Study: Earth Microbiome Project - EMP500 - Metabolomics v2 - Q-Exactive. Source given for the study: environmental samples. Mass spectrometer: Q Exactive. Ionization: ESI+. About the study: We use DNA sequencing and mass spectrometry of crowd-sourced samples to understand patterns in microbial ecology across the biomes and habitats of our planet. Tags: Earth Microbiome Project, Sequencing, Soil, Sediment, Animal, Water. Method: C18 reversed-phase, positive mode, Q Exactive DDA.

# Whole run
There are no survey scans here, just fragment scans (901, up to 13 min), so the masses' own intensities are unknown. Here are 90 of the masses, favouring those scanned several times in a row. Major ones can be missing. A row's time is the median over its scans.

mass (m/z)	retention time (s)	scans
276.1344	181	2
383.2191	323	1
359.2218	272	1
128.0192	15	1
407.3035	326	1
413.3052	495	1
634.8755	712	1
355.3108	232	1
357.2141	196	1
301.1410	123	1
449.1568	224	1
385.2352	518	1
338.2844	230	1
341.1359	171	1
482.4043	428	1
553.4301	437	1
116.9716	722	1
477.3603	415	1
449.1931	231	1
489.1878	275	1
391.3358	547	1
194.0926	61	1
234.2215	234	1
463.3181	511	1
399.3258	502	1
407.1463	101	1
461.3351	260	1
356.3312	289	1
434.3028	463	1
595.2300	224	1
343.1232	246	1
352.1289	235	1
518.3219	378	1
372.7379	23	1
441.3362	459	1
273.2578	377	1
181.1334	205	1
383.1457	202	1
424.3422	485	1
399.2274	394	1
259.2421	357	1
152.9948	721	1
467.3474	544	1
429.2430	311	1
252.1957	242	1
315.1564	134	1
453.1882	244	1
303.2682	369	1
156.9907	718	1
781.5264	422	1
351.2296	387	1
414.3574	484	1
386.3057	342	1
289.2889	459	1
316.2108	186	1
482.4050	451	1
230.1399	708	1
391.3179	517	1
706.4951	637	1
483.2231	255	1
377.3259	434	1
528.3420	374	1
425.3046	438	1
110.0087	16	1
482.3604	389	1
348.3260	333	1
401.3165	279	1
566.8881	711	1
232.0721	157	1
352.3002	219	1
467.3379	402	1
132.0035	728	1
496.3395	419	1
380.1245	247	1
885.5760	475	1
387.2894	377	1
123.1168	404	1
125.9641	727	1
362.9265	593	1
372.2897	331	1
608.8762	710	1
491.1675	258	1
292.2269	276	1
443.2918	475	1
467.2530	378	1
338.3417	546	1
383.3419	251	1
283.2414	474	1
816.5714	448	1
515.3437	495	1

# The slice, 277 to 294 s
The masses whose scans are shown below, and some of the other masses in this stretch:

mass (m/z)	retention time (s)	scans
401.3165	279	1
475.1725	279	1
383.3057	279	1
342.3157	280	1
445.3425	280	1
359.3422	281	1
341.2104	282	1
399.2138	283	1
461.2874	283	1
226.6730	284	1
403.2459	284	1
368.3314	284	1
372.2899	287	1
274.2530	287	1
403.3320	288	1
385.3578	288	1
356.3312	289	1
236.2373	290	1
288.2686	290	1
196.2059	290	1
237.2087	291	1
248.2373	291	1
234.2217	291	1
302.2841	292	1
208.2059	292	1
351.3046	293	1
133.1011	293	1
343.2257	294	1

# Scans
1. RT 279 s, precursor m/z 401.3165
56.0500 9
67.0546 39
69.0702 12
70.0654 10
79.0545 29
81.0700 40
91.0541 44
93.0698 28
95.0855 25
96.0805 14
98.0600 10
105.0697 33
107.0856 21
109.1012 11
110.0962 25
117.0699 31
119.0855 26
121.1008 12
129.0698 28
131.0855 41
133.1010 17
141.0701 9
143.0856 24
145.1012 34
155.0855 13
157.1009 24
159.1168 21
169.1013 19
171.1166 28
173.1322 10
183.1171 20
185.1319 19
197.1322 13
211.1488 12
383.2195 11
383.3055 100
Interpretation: Best ion formula, uncertain: C25H41N2O2+. Confidence 0.80.
Peak assignments:
56.0500 = C3H6N+
67.0546 = C5H7+
69.0702 = C5H9+
70.0654 = C4H8N+
79.0545 = C6H7+
81.0700 = C6H9+
91.0541 = C7H7+
93.0698 = C7H9+
95.0855 = C7H11+
96.0805 = C6H10N+
98.0600 = C5H8NO+
105.0697 = C8H9+
107.0856 = C8H11+
109.1012 = C8H13+
110.0962 = C7H12N+
117.0699 = C9H9+
119.0855 = C9H11+
129.0698 = C10H9+
131.0855 = C10H11+
133.1010 = C10H13+
141.0701 = C11H9+
143.0856 = C11H11+
145.1012 = C11H13+
155.0855 = C12H11+
157.1009 = C12H13+
159.1168 = C12H15+
169.1013 = C13H13+
171.1166 = C13H15+
173.1322 = C13H17+
183.1171 = C14H15+
185.1319 = C14H17+
197.1322 = C15H17+
211.1488 = C16H19+
383.3055 = C25H39N2O+ loss of H2O

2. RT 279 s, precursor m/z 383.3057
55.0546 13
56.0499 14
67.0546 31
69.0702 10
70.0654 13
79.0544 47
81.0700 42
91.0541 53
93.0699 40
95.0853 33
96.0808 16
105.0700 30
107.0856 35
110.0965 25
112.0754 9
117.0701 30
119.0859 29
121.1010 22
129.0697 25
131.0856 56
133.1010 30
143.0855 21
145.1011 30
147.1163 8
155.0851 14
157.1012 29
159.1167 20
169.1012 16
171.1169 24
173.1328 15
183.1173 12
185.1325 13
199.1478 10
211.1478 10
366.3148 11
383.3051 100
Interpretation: Best ion formula, uncertain: C25H39N2O+. Confidence 0.60.
Peak assignments:
55.0546 = C4H7+
56.0499 = C3H6N+
67.0546 = C5H7+
69.0702 = C5H9+
70.0654 = C4H8N+
79.0544 = C6H7+
81.0700 = C6H9+
91.0541 = C7H7+
93.0699 = C7H9+
95.0853 = C7H11+
96.0808 = C6H10N+
105.0700 = C8H9+
107.0856 = C8H11+
110.0965 = C7H12N+
112.0754 = C6H10NO+
117.0701 = C9H9+
119.0859 = C9H11+
129.0697 = C10H9+
131.0856 = C10H11+
133.1010 = C10H13+
143.0855 = C11H11+
145.1011 = C11H13+
147.1163 = C11H15+
155.0851 = C12H11+
157.1012 = C12H13+
159.1167 = C12H15+
169.1012 = C13H13+
171.1169 = C13H15+
173.1328 = C13H17+
183.1173 = C14H15+
185.1325 = C14H17+
199.1478 = C15H19+
211.1478 = C16H19+
383.3051 = precursor

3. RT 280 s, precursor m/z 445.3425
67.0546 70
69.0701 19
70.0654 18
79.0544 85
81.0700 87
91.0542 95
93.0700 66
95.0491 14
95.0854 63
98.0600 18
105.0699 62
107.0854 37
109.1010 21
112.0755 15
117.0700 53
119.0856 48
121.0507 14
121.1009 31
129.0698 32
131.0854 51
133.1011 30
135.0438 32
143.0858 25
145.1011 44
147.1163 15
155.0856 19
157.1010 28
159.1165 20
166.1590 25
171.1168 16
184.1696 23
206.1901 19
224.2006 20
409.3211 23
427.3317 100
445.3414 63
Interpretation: Composition C27H45N2O3+; not identified further. Confidence 0.97.
Peak assignments:
67.0546 = C5H7+
69.0701 = C5H9+
70.0654 = C4H8N+
79.0544 = C6H7+
81.0700 = C6H9+
91.0542 = C7H7+
93.0700 = C7H9+
95.0491 = C6H7O+
95.0854 = C7H11+
98.0600 = C5H8NO+
105.0699 = C8H9+
107.0854 = C8H11+
109.1010 = C8H13+
112.0755 = C6H10NO+
117.0700 = C9H9+
119.0856 = C9H11+
129.0698 = C10H9+
131.0854 = C10H11+
133.1011 = C10H13+
135.0438 = C8H7O2+
143.0858 = C11H11+
145.1011 = C11H13+
147.1163 = C11H15+
155.0856 = C12H11+
157.1010 = C12H13+
159.1165 = C12H15+
166.1590 = C11H20N+
171.1168 = C13H15+
184.1696 = C11H22NO+
206.1901 = C14H24N+
224.2006 = C14H26NO+
409.3211 = C27H41N2O+ loss of 2 H2O
427.3317 = C27H43N2O2+ loss of H2O
445.3414 = precursor

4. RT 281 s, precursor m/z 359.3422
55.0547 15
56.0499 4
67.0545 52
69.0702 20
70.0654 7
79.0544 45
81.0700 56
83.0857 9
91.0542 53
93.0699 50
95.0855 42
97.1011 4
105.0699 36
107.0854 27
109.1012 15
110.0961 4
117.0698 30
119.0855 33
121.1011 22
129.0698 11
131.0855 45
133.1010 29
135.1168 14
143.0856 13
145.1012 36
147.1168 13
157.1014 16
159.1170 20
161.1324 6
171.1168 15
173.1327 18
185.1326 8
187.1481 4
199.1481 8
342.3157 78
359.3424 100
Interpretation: C24H43N2+; most likely C24H42N2 as [M+H]+. No structure assigned. Confidence 0.87.
Peak assignments:
55.0547 = C4H7+
56.0499 = C3H6N+
67.0545 = C5H7+
69.0702 = C5H9+
70.0654 = C4H8N+
79.0544 = C6H7+
81.0700 = C6H9+
83.0857 = C6H11+
91.0542 = C7H7+
93.0699 = C7H9+
95.0855 = C7H11+
97.1011 = C7H13+
105.0699 = C8H9+
107.0854 = C8H11+
109.1012 = C8H13+
110.0961 = C7H12N+
117.0698 = C9H9+
119.0855 = C9H11+
129.0698 = C10H9+
131.0855 = C10H11+
133.1010 = C10H13+
135.1168 = C10H15+
143.0856 = C11H11+
145.1012 = C11H13+
147.1168 = C11H15+
157.1014 = C12H13+
159.1170 = C12H15+
161.1324 = C12H17+
171.1168 = C13H15+
173.1327 = C13H17+
185.1326 = C14H17+
187.1481 = C14H19+
342.3157 = C24H40N+ loss of NH3
359.3424 = precursor

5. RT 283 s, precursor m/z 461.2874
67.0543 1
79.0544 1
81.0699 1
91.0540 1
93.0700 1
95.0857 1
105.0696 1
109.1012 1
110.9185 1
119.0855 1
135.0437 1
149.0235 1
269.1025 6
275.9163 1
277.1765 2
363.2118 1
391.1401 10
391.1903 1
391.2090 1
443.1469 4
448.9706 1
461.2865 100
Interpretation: Best ion formula, uncertain: C25H42NaO6+. Another ion of the same compound would help confirm this.

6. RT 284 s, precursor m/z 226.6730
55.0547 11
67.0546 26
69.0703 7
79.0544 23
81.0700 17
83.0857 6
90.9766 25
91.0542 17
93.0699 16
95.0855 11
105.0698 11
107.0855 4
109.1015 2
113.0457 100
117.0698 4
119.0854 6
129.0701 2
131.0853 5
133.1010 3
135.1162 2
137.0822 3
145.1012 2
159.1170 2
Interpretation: Unknown.

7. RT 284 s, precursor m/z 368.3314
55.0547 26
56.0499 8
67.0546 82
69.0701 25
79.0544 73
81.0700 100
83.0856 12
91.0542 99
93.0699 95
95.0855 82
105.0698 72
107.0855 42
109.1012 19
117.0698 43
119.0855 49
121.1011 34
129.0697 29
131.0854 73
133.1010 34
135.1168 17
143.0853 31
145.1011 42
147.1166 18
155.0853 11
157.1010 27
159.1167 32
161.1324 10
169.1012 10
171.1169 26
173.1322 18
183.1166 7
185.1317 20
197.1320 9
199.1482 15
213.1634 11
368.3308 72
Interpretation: Best ion formula, uncertain: C26H42N+. Confidence 0.68.
Peak assignments:
55.0547 = C4H7+
56.0499 = C3H6N+
67.0546 = C5H7+
69.0701 = C5H9+
79.0544 = C6H7+
81.0700 = C6H9+
83.0856 = C6H11+
91.0542 = C7H7+
93.0699 = C7H9+
95.0855 = C7H11+
105.0698 = C8H9+
107.0855 = C8H11+
109.1012 = C8H13+
117.0698 = C9H9+
119.0855 = C9H11+
129.0697 = C10H9+
131.0854 = C10H11+
133.1010 = C10H13+
135.1168 = C10H15+
143.0853 = C11H11+
145.1011 = C11H13+
147.1166 = C11H15+
155.0853 = C12H11+
157.1010 = C12H13+
159.1167 = C12H15+
161.1324 = C12H17+
169.1012 = C13H13+
171.1169 = C13H15+
173.1322 = C13H17+
183.1166 = C14H15+
185.1317 = C14H17+
197.1320 = C15H17+
199.1482 = C15H19+
213.1634 = C16H21+
368.3308 = precursor

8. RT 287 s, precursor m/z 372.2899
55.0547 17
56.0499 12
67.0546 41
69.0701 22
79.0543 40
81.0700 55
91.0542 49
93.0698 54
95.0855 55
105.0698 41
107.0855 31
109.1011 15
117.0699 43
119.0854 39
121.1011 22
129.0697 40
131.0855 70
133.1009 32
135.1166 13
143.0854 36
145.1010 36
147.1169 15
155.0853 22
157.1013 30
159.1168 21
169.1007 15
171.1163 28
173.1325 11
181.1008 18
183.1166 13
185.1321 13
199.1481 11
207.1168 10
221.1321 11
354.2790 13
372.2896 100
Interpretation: Composition C24H38NO2+; not identified further. Confidence 1.00.
Peak assignments:
55.0547 = C4H7+
56.0499 = C3H6N+
67.0546 = C5H7+
69.0701 = C5H9+
79.0543 = C6H7+
81.0700 = C6H9+
91.0542 = C7H7+
93.0698 = C7H9+
95.0855 = C7H11+
105.0698 = C8H9+
107.0855 = C8H11+
109.1011 = C8H13+
117.0699 = C9H9+
119.0854 = C9H11+
129.0697 = C10H9+
131.0855 = C10H11+
133.1009 = C10H13+
135.1166 = C10H15+
143.0854 = C11H11+
145.1010 = C11H13+
147.1169 = C11H15+
155.0853 = C12H11+
157.1013 = C12H13+
159.1168 = C12H15+
169.1007 = C13H13+
171.1163 = C13H15+
173.1325 = C13H17+
181.1008 = C14H13+
183.1166 = C14H15+
185.1321 = C14H17+
199.1481 = C15H19+
354.2790 = C24H36NO+ loss of H2O
372.2896 = precursor

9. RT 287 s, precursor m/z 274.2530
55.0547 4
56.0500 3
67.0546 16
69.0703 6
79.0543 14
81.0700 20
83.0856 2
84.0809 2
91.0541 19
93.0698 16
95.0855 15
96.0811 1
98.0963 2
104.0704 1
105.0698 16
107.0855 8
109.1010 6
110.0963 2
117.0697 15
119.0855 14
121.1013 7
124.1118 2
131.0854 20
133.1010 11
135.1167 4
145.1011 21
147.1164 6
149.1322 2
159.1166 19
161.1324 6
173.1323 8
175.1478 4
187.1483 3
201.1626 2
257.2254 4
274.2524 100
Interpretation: Composition C19H32N+; not identified further. Confidence 0.99.
Structure candidates for C19H31N [M+H]+, most likely first:
nonadeca-4,7,10,13,16-pentaen-1-amine, CCC=CCC=CCC=CCC=CCC=CCCCN: 0.41
CCCCCC=CC1(C=CCCCCN)C=CCC=C1: 0.06
none of these: 0.53
Peak assignments:
55.0547 = C4H7+
56.0500 = C3H6N+
67.0546 = C5H7+
69.0703 = C5H9+
79.0543 = C6H7+
81.0700 = C6H9+
83.0856 = C6H11+
84.0809 = C5H10N+
91.0541 = C7H7+
93.0698 = C7H9+
95.0855 = C7H11+
96.0811 = C6H10N+
98.0963 = C6H12N+
105.0698 = C8H9+
107.0855 = C8H11+
109.1010 = C8H13+
110.0963 = C7H12N+
117.0697 = C9H9+
119.0855 = C9H11+
124.1118 = C8H14N+
131.0854 = C10H11+
133.1010 = C10H13+
135.1167 = C10H15+
145.1011 = C11H13+
147.1164 = C11H15+
149.1322 = C11H17+
159.1166 = C12H15+
161.1324 = C12H17+
173.1323 = C13H17+
175.1478 = C13H19+ loss of C6H13N
187.1483 = C14H19+ loss of C5H13N
257.2254 = C19H29+ loss of NH3
274.2524 = precursor

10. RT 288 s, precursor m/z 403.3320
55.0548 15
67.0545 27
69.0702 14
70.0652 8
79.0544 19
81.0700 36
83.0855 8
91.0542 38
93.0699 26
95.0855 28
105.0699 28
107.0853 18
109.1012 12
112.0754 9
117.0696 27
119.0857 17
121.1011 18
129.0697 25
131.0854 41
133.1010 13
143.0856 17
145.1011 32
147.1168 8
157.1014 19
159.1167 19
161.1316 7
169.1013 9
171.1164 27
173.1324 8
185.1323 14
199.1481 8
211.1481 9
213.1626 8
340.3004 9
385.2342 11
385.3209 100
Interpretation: Best ion formula, uncertain: C25H43N2O2+. Another ion of the same compound would help confirm this. Confidence 0.68.
Peak assignments:
55.0548 = C4H7+
67.0545 = C5H7+
69.0702 = C5H9+
70.0652 = C4H8N+
79.0544 = C6H7+
81.0700 = C6H9+
83.0855 = C6H11+
91.0542 = C7H7+
93.0699 = C7H9+
95.0855 = C7H11+
105.0699 = C8H9+
107.0853 = C8H11+
109.1012 = C8H13+
112.0754 = C6H10NO+
117.0696 = C9H9+
119.0857 = C9H11+
129.0697 = C10H9+
131.0854 = C10H11+
133.1010 = C10H13+
143.0856 = C11H11+
145.1011 = C11H13+
147.1168 = C11H15+
157.1014 = C12H13+
159.1167 = C12H15+
161.1316 = C12H17+
169.1013 = C13H13+
171.1164 = C13H15+
173.1324 = C13H17+
185.1323 = C14H17+
199.1481 = C15H19+
211.1481 = C16H19+
340.3004 = C24H38N+ loss of CH5NO2
385.3209 = C25H41N2O+ loss of H2O

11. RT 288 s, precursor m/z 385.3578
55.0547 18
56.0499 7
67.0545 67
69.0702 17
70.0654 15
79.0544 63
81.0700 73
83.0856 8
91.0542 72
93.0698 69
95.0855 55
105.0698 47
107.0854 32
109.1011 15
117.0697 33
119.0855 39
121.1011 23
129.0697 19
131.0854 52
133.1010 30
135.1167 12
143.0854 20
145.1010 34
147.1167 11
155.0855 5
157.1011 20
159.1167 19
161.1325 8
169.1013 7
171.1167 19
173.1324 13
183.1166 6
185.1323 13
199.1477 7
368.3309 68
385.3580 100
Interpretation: C26H45N2+; most likely C26H44N2 as [M+H]+. No structure assigned. Confidence 0.82.
Peak assignments:
55.0547 = C4H7+
56.0499 = C3H6N+
67.0545 = C5H7+
69.0702 = C5H9+
70.0654 = C4H8N+
79.0544 = C6H7+
81.0700 = C6H9+
83.0856 = C6H11+
91.0542 = C7H7+
93.0698 = C7H9+
95.0855 = C7H11+
105.0698 = C8H9+
107.0854 = C8H11+
109.1011 = C8H13+
117.0697 = C9H9+
119.0855 = C9H11+
129.0697 = C10H9+
131.0854 = C10H11+
133.1010 = C10H13+
135.1167 = C10H15+
143.0854 = C11H11+
145.1010 = C11H13+
147.1167 = C11H15+
155.0855 = C12H11+
157.1011 = C12H13+
159.1167 = C12H15+
161.1325 = C12H17+
169.1013 = C13H13+
171.1167 = C13H15+
173.1324 = C13H17+
183.1166 = C14H15+
185.1323 = C14H17+
199.1477 = C15H19+
368.3309 = C26H42N+ loss of NH3
385.3580 = precursor

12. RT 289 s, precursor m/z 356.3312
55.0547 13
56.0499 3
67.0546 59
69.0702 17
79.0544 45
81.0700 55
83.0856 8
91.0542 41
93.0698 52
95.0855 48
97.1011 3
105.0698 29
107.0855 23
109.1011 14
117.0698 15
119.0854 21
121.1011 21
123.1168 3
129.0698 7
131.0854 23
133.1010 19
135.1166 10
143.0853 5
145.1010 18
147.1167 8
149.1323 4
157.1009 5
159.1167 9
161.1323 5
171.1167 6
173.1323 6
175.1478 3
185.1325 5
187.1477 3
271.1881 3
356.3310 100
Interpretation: Best ion formula, uncertain: C25H42N+. Confidence 0.71.
Peak assignments:
55.0547 = C4H7+
56.0499 = C3H6N+
67.0546 = C5H7+
69.0702 = C5H9+
79.0544 = C6H7+
81.0700 = C6H9+
83.0856 = C6H11+
91.0542 = C7H7+
93.0698 = C7H9+
95.0855 = C7H11+
97.1011 = C7H13+
105.0698 = C8H9+
107.0855 = C8H11+
109.1011 = C8H13+
117.0698 = C9H9+
119.0854 = C9H11+
123.1168 = C9H15+
129.0698 = C10H9+
131.0854 = C10H11+
133.1010 = C10H13+
135.1166 = C10H15+
143.0853 = C11H11+
145.1010 = C11H13+
147.1167 = C11H15+
149.1323 = C11H17+
157.1009 = C12H13+
159.1167 = C12H15+
161.1323 = C12H17+
171.1167 = C13H15+
173.1323 = C13H17+
175.1478 = C13H19+
185.1325 = C14H17+
187.1477 = C14H19+
356.3310 = precursor

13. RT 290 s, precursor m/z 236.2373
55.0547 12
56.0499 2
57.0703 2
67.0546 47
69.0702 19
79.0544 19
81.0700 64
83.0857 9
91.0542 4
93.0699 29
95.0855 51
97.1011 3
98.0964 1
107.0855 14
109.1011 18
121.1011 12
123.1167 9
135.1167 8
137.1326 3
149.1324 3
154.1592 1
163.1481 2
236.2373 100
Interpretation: Composition C16H30N+; not identified further. Confidence 0.99.
Peak assignments:
55.0547 = C4H7+
67.0546 = C5H7+
69.0702 = C5H9+
79.0544 = C6H7+
81.0700 = C6H9+
83.0857 = C6H11+
91.0542 = C7H7+
93.0699 = C7H9+
95.0855 = C7H11+
97.1011 = C7H13+
107.0855 = C8H11+
109.1011 = C8H13+
123.1167 = C9H15+
135.1167 = C10H15+
137.1326 = C10H17+ loss of C6H13N
149.1324 = C11H17+ loss of C5H13N
236.2373 = precursor

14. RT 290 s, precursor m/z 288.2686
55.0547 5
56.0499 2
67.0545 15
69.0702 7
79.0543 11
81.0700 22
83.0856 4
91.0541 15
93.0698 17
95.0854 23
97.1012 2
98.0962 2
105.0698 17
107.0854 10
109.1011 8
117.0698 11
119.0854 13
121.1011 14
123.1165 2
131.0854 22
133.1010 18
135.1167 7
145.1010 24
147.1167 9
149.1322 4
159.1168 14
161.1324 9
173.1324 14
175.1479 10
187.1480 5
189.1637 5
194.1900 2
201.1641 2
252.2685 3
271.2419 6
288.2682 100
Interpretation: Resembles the [M+H-H2O]+ spectrum of FA 20:3 (m/z 289.2526); the precursor differs by +HN -O. That gives C20H34N+. Reads as O replaced by NH (such as acid to amide). Treat the relationship as a lead only.
Peak assignments:
55.0547 = C4H7+
67.0545 = C5H7+
69.0702 = C5H9+
79.0543 = C6H7+
81.0700 = C6H9+
83.0856 = C6H11+
91.0541 = C7H7+
93.0698 = C7H9+
95.0854 = C7H11+
97.1012 = C7H13+
98.0962 = C6H12N+
105.0698 = C8H9+
107.0854 = C8H11+
109.1011 = C8H13+
117.0698 = C9H9+
119.0854 = C9H11+
123.1165 = C9H15+
131.0854 = C10H11+
133.1010 = C10H13+
135.1167 = C10H15+
145.1010 = C11H13+
147.1167 = C11H15+
149.1322 = C11H17+
159.1168 = C12H15+
161.1324 = C12H17+
173.1324 = C13H17+
175.1479 = C13H19+
187.1480 = C14H19+
189.1637 = C14H21+ loss of C6H13N
201.1641 = C15H21+ loss of C5H13N
271.2419 = C20H31+ loss of NH3
288.2682 = precursor

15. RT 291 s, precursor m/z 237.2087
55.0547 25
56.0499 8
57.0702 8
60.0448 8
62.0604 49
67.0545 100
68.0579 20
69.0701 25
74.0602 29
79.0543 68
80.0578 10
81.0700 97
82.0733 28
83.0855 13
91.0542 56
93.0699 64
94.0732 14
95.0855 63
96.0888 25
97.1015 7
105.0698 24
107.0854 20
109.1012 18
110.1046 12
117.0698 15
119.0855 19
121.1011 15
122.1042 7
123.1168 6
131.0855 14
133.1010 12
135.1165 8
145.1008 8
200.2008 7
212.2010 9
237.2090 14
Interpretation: Low-mass fragments fit 56.0499 C3H6N+.

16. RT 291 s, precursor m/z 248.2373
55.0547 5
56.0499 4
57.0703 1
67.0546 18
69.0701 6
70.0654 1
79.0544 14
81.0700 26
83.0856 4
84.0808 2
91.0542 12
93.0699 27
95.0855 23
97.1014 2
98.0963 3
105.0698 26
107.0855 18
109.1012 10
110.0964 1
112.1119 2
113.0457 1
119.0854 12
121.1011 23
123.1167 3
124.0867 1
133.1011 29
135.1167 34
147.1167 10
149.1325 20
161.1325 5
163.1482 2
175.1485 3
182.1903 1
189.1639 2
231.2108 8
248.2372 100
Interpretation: Composition C17H30N+; not identified further. Confidence 1.00.
Peak assignments:
55.0547 = C4H7+
56.0499 = C3H6N+
67.0546 = C5H7+
69.0701 = C5H9+
79.0544 = C6H7+
81.0700 = C6H9+
83.0856 = C6H11+
84.0808 = C5H10N+
91.0542 = C7H7+
93.0699 = C7H9+
95.0855 = C7H11+
97.1014 = C7H13+
98.0963 = C6H12N+
105.0698 = C8H9+
107.0855 = C8H11+
109.1012 = C8H13+
112.1119 = C7H14N+
119.0854 = C9H11+
123.1167 = C9H15+
133.1011 = C10H13+
135.1167 = C10H15+
147.1167 = C11H15+
149.1325 = C11H17+ loss of C6H13N
161.1325 = C12H17+ loss of C5H13N
163.1482 = C12H19+ loss of C5H11N
175.1485 = C13H19+ loss of C4H11N
189.1639 = C14H21+ loss of C3H9N
231.2108 = C17H27+ loss of NH3
248.2372 = precursor

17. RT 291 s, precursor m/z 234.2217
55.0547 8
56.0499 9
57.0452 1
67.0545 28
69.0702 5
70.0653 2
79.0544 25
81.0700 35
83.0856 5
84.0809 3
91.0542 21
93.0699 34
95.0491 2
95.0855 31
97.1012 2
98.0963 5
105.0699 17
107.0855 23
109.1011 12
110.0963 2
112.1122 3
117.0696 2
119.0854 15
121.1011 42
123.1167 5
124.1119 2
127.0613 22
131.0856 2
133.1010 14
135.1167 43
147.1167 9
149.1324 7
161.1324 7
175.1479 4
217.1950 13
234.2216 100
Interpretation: Composition C16H28N+; not identified further. Confidence 1.00.
Peak assignments:
55.0547 = C4H7+
56.0499 = C3H6N+
67.0545 = C5H7+
69.0702 = C5H9+
70.0653 = C4H8N+
79.0544 = C6H7+
81.0700 = C6H9+
83.0856 = C6H11+
84.0809 = C5H10N+
91.0542 = C7H7+
93.0699 = C7H9+
95.0855 = C7H11+
97.1012 = C7H13+
98.0963 = C6H12N+
105.0699 = C8H9+
107.0855 = C8H11+
109.1011 = C8H13+
110.0963 = C7H12N+
112.1122 = C7H14N+
117.0696 = C9H9+
119.0854 = C9H11+
123.1167 = C9H15+
133.1010 = C10H13+
135.1167 = C10H15+ loss of C6H13N
147.1167 = C11H15+ loss of C5H13N
149.1324 = C11H17+ loss of C5H11N
161.1324 = C12H17+ loss of C4H11N
175.1479 = C13H19+ loss of C3H9N
217.1950 = C16H25+ loss of NH3
234.2216 = precursor

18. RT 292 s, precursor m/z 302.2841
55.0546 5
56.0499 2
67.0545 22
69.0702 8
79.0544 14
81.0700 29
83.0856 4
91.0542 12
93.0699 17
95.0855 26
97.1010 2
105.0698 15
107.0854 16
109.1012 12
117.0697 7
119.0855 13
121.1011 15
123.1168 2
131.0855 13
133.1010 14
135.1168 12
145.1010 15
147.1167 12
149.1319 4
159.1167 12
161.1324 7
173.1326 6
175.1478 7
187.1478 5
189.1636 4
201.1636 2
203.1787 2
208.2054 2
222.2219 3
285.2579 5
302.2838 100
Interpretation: Composition C21H36N+; not identified further. Confidence 0.99.
Peak assignments:
55.0546 = C4H7+
56.0499 = C3H6N+
67.0545 = C5H7+
69.0702 = C5H9+
79.0544 = C6H7+
81.0700 = C6H9+
83.0856 = C6H11+
91.0542 = C7H7+
93.0699 = C7H9+
95.0855 = C7H11+
97.1010 = C7H13+
105.0698 = C8H9+
107.0854 = C8H11+
109.1012 = C8H13+
117.0697 = C9H9+
119.0855 = C9H11+
123.1168 = C9H15+
131.0855 = C10H11+
133.1010 = C10H13+
135.1168 = C10H15+
145.1010 = C11H13+
147.1167 = C11H15+
149.1319 = C11H17+
159.1167 = C12H15+
161.1324 = C12H17+
173.1326 = C13H17+
175.1478 = C13H19+
187.1478 = C14H19+
189.1636 = C14H21+
201.1636 = C15H21+
203.1787 = C15H23+ loss of C6H13N
208.2054 = C14H26N+ loss of C7H10
222.2219 = C15H28N+ loss of C6H8
285.2579 = C21H33+ loss of NH3
302.2838 = precursor

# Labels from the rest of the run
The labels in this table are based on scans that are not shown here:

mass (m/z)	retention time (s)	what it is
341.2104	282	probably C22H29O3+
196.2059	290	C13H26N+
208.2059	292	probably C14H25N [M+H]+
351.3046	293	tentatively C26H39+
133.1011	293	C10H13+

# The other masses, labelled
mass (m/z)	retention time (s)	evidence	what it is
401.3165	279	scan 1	tentatively C25H41N2O2+
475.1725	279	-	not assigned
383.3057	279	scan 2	tentatively C25H39N2O+
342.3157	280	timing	probably [M+H-NH3]+ of the molecule that gives 359.3422 (C24H42N2)
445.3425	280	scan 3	C27H45N2O3+
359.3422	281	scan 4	probably C24H42N2 [M+H]+
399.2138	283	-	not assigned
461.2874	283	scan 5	tentatively C25H42NaO6+
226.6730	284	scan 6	not assigned
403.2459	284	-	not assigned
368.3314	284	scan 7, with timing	probably [M+H-NH3]+ of the molecule that gives 385.3578 (C26H44N2)
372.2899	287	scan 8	C24H38NO2+
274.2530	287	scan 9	C19H32N+
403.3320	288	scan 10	tentatively C25H43N2O2+
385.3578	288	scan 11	probably C26H44N2 [M+H]+
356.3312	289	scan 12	tentatively C25H42N+
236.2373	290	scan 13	C16H30N+
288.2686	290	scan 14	C20H34N+
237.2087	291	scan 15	not assigned
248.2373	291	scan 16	C17H30N+
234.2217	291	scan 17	C16H28N+
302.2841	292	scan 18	C21H36N+
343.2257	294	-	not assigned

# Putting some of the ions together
- At 281 s, 2 masses probably come from one molecule, C24H42N2: 359.3422 [M+H]+ and 342.3157 [M+H-NH3]+.
- At 288 s, 2 masses probably come from one molecule, C26H44N2: 385.3578 [M+H]+ and 368.3314 [M+H-NH3]+.